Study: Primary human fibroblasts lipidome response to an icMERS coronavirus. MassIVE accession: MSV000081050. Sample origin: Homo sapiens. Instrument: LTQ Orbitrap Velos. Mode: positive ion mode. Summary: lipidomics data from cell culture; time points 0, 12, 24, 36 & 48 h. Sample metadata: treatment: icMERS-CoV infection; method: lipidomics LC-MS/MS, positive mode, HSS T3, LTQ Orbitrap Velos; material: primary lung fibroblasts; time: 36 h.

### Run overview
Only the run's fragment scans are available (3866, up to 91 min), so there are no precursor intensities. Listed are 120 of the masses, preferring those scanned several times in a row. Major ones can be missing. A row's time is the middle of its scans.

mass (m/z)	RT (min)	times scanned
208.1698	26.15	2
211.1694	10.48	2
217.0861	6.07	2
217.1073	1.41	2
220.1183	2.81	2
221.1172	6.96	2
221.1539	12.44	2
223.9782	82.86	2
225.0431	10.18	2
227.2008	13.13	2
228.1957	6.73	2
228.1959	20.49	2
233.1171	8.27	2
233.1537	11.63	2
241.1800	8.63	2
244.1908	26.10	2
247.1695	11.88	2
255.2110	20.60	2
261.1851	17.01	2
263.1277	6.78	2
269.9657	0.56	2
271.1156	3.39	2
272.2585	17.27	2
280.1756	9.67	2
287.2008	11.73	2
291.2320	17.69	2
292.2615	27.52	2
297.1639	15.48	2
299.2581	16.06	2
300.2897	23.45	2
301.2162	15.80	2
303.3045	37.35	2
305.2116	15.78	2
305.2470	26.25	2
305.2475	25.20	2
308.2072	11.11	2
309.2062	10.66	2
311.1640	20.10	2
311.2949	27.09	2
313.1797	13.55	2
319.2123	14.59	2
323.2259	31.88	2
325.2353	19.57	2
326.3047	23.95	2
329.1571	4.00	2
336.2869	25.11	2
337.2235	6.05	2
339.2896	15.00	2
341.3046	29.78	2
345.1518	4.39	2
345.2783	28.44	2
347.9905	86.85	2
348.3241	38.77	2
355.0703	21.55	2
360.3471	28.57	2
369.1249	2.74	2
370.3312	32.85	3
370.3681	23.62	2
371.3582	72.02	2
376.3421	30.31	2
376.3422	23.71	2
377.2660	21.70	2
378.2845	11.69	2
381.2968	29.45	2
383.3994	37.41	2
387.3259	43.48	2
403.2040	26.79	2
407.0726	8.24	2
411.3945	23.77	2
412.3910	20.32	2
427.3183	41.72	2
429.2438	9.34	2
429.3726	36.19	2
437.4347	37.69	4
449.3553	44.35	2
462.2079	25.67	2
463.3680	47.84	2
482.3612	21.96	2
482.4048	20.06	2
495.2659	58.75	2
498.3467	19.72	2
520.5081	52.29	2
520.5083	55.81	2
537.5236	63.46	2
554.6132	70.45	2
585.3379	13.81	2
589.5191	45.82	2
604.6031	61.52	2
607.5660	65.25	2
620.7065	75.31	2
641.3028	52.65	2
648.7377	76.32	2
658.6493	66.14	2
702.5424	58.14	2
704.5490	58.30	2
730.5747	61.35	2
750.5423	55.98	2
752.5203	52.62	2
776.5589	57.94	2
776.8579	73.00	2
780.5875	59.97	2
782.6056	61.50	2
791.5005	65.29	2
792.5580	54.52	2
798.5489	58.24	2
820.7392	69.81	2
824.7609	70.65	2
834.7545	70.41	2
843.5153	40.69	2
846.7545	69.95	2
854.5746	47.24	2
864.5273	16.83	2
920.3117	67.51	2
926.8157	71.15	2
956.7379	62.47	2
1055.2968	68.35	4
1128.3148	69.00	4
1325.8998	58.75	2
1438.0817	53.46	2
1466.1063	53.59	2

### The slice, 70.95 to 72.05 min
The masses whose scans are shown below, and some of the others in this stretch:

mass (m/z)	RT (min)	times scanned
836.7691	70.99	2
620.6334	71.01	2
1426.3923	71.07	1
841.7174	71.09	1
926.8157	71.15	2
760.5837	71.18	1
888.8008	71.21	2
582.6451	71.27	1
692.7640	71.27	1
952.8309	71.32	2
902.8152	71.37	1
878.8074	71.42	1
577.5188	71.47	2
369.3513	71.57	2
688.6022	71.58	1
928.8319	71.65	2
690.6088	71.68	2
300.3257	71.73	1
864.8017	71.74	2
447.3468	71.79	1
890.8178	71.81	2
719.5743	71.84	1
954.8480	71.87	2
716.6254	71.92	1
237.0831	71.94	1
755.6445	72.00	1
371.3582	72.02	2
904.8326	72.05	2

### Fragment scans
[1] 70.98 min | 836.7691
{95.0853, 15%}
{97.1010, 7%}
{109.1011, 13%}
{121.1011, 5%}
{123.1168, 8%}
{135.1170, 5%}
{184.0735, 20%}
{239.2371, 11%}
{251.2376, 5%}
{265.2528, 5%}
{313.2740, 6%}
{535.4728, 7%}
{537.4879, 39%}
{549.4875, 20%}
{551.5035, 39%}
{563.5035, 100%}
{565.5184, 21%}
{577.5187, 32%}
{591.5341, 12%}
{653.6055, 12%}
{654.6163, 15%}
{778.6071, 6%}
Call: Level 3: TG 49:1 | C52H98O6 | [M+NH4]+. Sum composition; the individual chains are not resolved.
Peak formulas, by exact mass: 653.6055 C41H81O5+; 591.5341 C38H71O4+; 577.5187 C37H69O4+; 565.5184 C36H69O4+; 563.5035 C36H67O4+; 551.5035 C35H67O4+; 549.4875 C35H65O4+; 537.4879 C34H65O4+; 535.4728 C34H63O4+; 313.2740 C19H37O3+; 265.2528 C18H33O+; 251.2376 C17H31O+; 239.2371 C16H31O+; 135.1170 C10H15+; 123.1168 C9H15+; 121.1011 C9H13+; 109.1011 C8H13+; 97.1010 C7H13+; 95.0853 C7H11+

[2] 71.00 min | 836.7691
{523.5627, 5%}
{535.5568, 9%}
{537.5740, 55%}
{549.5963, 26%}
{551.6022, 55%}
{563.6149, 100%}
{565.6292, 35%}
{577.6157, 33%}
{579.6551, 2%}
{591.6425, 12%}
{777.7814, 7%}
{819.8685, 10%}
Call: Ion formula probably C52H102NO6+. (p = 0.65).
Peak formulas, by exact mass: 591.6425 C41H83O+; 565.6292 C39H81O+; 549.5963 C38H77O+

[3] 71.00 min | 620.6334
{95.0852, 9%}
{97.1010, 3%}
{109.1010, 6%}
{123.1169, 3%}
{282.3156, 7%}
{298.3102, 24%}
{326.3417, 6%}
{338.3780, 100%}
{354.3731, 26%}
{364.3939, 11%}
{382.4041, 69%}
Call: Composition C41H82NO2+; not identified further. (p = 0.97).
Peak formulas, by exact mass: 382.4041 C25H52NO+; 364.3939 C25H50N+; 354.3731 C23H48NO+; 338.3780 C23H48N+; 326.3417 C21H44NO+; 298.3102 C19H40NO+; 282.3156 C19H40N+; 109.1010 C8H13+; 95.0852 C7H11+

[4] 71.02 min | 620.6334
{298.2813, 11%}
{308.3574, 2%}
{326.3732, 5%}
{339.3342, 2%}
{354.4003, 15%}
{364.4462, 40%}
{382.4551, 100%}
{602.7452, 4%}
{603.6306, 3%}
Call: Composition C41H82NO2+; not identified further. A better scan would help confirm this.

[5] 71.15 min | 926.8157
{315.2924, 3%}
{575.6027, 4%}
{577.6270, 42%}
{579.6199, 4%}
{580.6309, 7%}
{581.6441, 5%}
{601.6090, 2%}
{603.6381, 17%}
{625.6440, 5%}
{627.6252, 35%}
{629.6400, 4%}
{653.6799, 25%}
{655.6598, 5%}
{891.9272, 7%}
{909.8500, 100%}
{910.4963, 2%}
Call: Ion formula probably C59H108NO6+.

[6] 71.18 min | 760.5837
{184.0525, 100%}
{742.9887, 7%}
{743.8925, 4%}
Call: Probably PC 34:1, C42H82NO8P, as [M+H]+. A better scan would help confirm this. (p = 0.71)

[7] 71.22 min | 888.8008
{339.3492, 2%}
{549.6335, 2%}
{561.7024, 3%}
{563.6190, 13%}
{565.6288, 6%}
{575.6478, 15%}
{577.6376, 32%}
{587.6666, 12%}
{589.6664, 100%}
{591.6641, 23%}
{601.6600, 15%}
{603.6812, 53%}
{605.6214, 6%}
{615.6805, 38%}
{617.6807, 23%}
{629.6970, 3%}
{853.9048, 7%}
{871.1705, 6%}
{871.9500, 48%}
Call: Ion formula probably C56H106NO6+. (p = 0.87). Likely class: Glycerolipids.
Peak formulas, by exact mass: 615.6805 C44H87+; 605.6214 C41H81O2+; 603.6812 C43H87+; 589.6664 C42H85+; 575.6478 C41H83+; 565.6288 C39H81O+

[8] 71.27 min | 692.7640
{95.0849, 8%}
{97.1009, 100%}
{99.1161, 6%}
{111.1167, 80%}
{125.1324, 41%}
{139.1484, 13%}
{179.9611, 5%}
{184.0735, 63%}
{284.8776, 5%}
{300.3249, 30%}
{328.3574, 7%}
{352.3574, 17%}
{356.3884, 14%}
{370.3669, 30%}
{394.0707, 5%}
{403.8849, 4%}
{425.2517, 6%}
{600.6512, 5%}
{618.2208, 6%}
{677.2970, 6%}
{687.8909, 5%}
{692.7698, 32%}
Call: Fragments with one fitting formula: 139.1484 C10H19+, 125.1324 C9H17+, 111.1167 C8H15+, 97.1009 C7H13+, 95.0849 C7H11+.

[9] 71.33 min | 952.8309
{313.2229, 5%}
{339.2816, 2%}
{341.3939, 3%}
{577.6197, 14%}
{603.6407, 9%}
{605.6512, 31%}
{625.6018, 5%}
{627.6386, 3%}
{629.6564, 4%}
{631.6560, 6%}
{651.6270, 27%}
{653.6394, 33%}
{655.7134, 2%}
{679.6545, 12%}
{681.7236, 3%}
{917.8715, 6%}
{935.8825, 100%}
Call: Ion formula probably C61H110NO6+. A better scan would help confirm this.

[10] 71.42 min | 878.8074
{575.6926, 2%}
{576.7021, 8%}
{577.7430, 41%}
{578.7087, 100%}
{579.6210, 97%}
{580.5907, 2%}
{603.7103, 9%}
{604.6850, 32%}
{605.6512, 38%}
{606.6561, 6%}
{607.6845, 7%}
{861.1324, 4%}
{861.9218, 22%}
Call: Composition C55H106NO6+; not identified further. What was isolated is the M+2 isotope of that ion.

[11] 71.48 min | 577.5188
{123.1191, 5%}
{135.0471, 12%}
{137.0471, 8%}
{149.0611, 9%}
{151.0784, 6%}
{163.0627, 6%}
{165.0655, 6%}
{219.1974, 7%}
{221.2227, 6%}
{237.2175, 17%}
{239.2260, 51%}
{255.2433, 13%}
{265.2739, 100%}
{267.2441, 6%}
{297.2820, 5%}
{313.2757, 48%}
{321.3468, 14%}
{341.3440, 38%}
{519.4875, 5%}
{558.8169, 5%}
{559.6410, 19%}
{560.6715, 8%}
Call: Ion formula probably C37H69O4+.

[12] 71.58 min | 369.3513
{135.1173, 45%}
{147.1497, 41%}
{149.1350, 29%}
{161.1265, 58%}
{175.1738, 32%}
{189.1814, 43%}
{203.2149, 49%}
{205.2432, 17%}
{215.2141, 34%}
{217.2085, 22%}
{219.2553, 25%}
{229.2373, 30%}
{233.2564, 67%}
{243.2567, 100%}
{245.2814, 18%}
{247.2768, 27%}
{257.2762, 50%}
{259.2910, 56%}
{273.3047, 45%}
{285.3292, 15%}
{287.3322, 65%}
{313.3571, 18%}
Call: Composition C27H45+; not identified further. A better scan would help confirm this. Much of the strong signal is not assigned to this ion.

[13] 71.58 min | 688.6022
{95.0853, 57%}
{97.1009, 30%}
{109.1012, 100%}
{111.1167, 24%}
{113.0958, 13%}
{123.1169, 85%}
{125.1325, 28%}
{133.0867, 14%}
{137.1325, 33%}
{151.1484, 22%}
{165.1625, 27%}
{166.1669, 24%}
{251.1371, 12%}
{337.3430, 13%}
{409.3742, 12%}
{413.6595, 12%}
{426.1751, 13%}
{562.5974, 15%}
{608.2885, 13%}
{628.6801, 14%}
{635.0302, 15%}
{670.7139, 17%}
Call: Ion formula probably C47H78NO2+. (p = 0.51).
Peak formulas, by exact mass: 151.1484 C11H19+; 137.1325 C10H17+; 125.1325 C9H17+; 123.1169 C9H15+; 113.0958 C7H13O+; 111.1167 C8H15+; 109.1012 C8H13+; 97.1009 C7H13+; 95.0853 C7H11+

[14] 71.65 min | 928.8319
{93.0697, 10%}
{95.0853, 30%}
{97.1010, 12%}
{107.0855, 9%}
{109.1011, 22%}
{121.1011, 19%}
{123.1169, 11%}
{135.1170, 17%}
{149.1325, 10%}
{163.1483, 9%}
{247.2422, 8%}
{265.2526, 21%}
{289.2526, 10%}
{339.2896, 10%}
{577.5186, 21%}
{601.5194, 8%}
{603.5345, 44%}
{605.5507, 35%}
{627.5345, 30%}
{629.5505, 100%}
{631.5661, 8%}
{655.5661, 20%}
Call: Level 3: TG 56:4 | C59H106O6 | [M+NH4]+. Only the total of carbons and double bonds is known.
Peak formulas, by exact mass: 655.5661 C43H75O4+; 631.5661 C41H75O4+; 629.5505 C41H73O4+; 627.5345 C41H71O4+; 605.5507 C39H73O4+; 603.5345 C39H71O4+; 601.5194 C39H69O4+; 577.5186 C37H69O4+; 339.2896 C21H39O3+; 289.2526 C20H33O+; 265.2526 C18H33O+; 247.2422 C18H31+; 163.1483 C12H19+; 149.1325 C11H17+; 135.1170 C10H15+; 123.1169 C9H15+; 121.1011 C9H13+; 109.1011 C8H13+; 107.0855 C8H11+; 97.1010 C7H13+; 95.0853 C7H11+; 93.0697 C7H9+

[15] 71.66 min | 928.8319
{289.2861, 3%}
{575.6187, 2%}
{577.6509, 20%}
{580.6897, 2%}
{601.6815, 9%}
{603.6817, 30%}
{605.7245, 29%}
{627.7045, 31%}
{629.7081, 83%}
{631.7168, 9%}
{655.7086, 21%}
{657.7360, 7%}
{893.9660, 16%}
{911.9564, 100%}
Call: Ion formula probably C59H110NO6+. A better scan would help confirm this.

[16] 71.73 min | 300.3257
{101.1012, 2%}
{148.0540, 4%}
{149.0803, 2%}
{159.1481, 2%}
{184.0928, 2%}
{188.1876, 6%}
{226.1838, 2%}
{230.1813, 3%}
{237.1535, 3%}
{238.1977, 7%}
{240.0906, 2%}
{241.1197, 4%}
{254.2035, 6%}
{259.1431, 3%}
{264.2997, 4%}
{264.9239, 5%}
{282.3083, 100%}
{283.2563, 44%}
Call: Ion formula probably C19H42NO+. A better scan would help confirm this. Much of the strong signal is not assigned to this ion.

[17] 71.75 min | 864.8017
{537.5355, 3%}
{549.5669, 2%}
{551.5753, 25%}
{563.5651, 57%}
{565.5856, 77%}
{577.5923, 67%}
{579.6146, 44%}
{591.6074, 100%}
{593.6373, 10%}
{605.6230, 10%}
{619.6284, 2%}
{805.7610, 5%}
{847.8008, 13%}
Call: Ion formula probably C54H106NO6+. (p = 0.61).
Peak formulas, by exact mass: 805.7610 C52H101O5+; 605.6230 C41H81O2+; 591.6074 C40H79O2+; 577.5923 C39H77O2+; 551.5753 C37H75O2+

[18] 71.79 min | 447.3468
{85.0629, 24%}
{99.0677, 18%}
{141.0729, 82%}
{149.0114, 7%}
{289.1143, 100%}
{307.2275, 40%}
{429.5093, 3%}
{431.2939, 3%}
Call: Ion formula probably C28H47O4+. Much of the strong signal is not assigned to this ion.

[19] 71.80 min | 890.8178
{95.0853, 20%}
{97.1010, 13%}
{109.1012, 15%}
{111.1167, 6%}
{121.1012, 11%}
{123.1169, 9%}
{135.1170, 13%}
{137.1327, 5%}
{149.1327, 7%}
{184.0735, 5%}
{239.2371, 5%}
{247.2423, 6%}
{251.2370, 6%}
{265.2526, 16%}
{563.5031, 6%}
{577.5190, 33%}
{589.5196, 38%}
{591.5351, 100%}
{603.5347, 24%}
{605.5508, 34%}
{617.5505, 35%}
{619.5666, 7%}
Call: [M+NH4]+ of TG 53:2, C56H104O6 (rule-based lipid annotation). Sum composition; the individual chains are not resolved.
Peak formulas, by exact mass: 619.5666 C40H75O4+; 617.5505 C40H73O4+; 605.5508 C39H73O4+; 603.5347 C39H71O4+; 591.5351 C38H71O4+; 589.5196 C38H69O4+; 577.5190 C37H69O4+; 563.5031 C36H67O4+; 265.2526 C18H33O+; 251.2370 C17H31O+; 247.2423 C18H31+; 239.2371 C16H31O+; 149.1327 C11H17+; 137.1327 C10H17+; 135.1170 C10H15+; 123.1169 C9H15+; 121.1012 C9H13+; 111.1167 C8H15+; 109.1012 C8H13+; 97.1010 C7H13+; 95.0853 C7H11+

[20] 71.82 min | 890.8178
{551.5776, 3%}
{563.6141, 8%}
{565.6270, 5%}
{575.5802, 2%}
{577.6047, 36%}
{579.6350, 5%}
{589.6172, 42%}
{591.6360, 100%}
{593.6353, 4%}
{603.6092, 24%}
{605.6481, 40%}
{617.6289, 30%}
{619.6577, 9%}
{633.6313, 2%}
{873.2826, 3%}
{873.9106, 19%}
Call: Ion formula probably C56H108NO6+. A better scan would help confirm this.

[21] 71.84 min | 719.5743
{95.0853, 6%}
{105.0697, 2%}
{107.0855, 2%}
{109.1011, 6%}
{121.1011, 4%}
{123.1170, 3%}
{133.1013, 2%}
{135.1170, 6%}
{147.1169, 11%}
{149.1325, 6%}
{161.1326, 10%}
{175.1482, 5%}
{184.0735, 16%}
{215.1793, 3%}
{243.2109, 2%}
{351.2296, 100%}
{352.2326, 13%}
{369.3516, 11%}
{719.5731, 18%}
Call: Probably CE 22:6, C49H76O2, as [M+Na]+. (p = 0.74).
Peak formulas, by exact mass: 719.5731 C49H76NaO2+ (precursor); 369.3516 C27H45+; 351.2296 C22H32NaO2+; 175.1482 C13H19+; 161.1326 C12H17+; 149.1325 C11H17+; 147.1169 C11H15+; 135.1170 C10H15+; 109.1011 C8H13+; 95.0853 C7H11+

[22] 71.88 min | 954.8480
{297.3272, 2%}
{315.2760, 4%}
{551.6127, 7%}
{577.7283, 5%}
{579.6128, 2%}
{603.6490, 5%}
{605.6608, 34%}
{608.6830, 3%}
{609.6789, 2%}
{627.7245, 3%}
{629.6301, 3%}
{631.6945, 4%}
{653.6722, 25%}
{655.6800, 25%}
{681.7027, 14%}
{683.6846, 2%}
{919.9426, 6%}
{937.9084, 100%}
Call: Ion formula probably C61H112NO6+. Much of the strong signal is not assigned to this ion.

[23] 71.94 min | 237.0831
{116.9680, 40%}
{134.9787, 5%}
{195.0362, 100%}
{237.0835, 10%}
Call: Likely inorganic or metal-containing ion. (p = 0.93)

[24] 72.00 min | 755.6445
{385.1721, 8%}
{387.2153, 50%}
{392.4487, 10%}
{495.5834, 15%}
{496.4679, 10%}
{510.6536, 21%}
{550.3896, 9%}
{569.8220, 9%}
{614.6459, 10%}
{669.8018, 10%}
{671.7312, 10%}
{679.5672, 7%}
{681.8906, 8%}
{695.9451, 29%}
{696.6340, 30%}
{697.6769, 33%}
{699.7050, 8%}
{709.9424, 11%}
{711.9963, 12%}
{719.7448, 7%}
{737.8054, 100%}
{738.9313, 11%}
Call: Ion formula probably C44H88N2O5P+. A better scan would help confirm this.

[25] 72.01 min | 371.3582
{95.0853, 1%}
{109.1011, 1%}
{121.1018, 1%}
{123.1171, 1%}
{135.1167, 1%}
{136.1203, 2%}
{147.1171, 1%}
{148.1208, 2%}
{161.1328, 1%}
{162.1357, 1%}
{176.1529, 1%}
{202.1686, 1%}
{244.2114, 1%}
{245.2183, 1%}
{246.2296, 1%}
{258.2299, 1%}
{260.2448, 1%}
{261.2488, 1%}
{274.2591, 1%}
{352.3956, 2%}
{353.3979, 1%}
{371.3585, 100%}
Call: Fragments with one fitting formula: 161.1328 C12H17+, 147.1171 C11H15+, 135.1167 C10H15+, 123.1171 C9H15+, 121.1018 C9H13+, 109.1011 C8H13+, 95.0853 C7H11+.

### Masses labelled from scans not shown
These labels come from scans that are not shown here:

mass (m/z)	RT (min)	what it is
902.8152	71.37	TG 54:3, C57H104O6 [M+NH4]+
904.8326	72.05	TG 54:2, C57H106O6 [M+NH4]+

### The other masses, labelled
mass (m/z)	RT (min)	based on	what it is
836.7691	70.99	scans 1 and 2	TG 49:1, C52H98O6 [M+NH4]+
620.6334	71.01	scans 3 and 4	C41H82NO2+
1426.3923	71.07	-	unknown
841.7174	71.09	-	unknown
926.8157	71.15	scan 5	tentatively C59H108NO6+
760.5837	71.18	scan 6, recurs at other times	likely PC 34:1, C42H82NO8P [M+H]+ (perhaps background, or a peak's tail)
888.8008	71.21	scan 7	tentatively C56H106NO6+
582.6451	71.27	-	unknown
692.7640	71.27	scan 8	unknown
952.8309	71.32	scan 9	tentatively C61H110NO6+
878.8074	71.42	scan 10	perhaps an isotope peak of C55H106NO6+
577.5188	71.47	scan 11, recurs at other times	tentatively C37H69O4+ (perhaps background, or a peak's tail)
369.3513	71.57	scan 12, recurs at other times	probably C27H45+ (the spectrum may be mixed) (perhaps background, or a peak's tail)
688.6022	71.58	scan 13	tentatively C47H78NO2+
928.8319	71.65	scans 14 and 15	TG 56:4, C59H106O6 [M+NH4]+
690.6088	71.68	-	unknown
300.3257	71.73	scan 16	tentatively C19H42NO+ (the spectrum may be mixed)
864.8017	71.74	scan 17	tentatively C54H106NO6+
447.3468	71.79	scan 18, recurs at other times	tentatively C28H47O4+ (the spectrum may be mixed) (perhaps background, or a peak's tail)
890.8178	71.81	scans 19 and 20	TG 53:2, C56H104O6 [M+NH4]+
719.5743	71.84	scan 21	likely CE 22:6, C49H76O2 [M+Na]+
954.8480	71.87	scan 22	tentatively C61H112NO6+ (the spectrum may be mixed)
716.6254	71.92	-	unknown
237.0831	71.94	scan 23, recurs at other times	probably an inorganic or metal-containing ion (perhaps background, or a peak's tail)
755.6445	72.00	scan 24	tentatively C44H88N2O5P+
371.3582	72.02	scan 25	unknown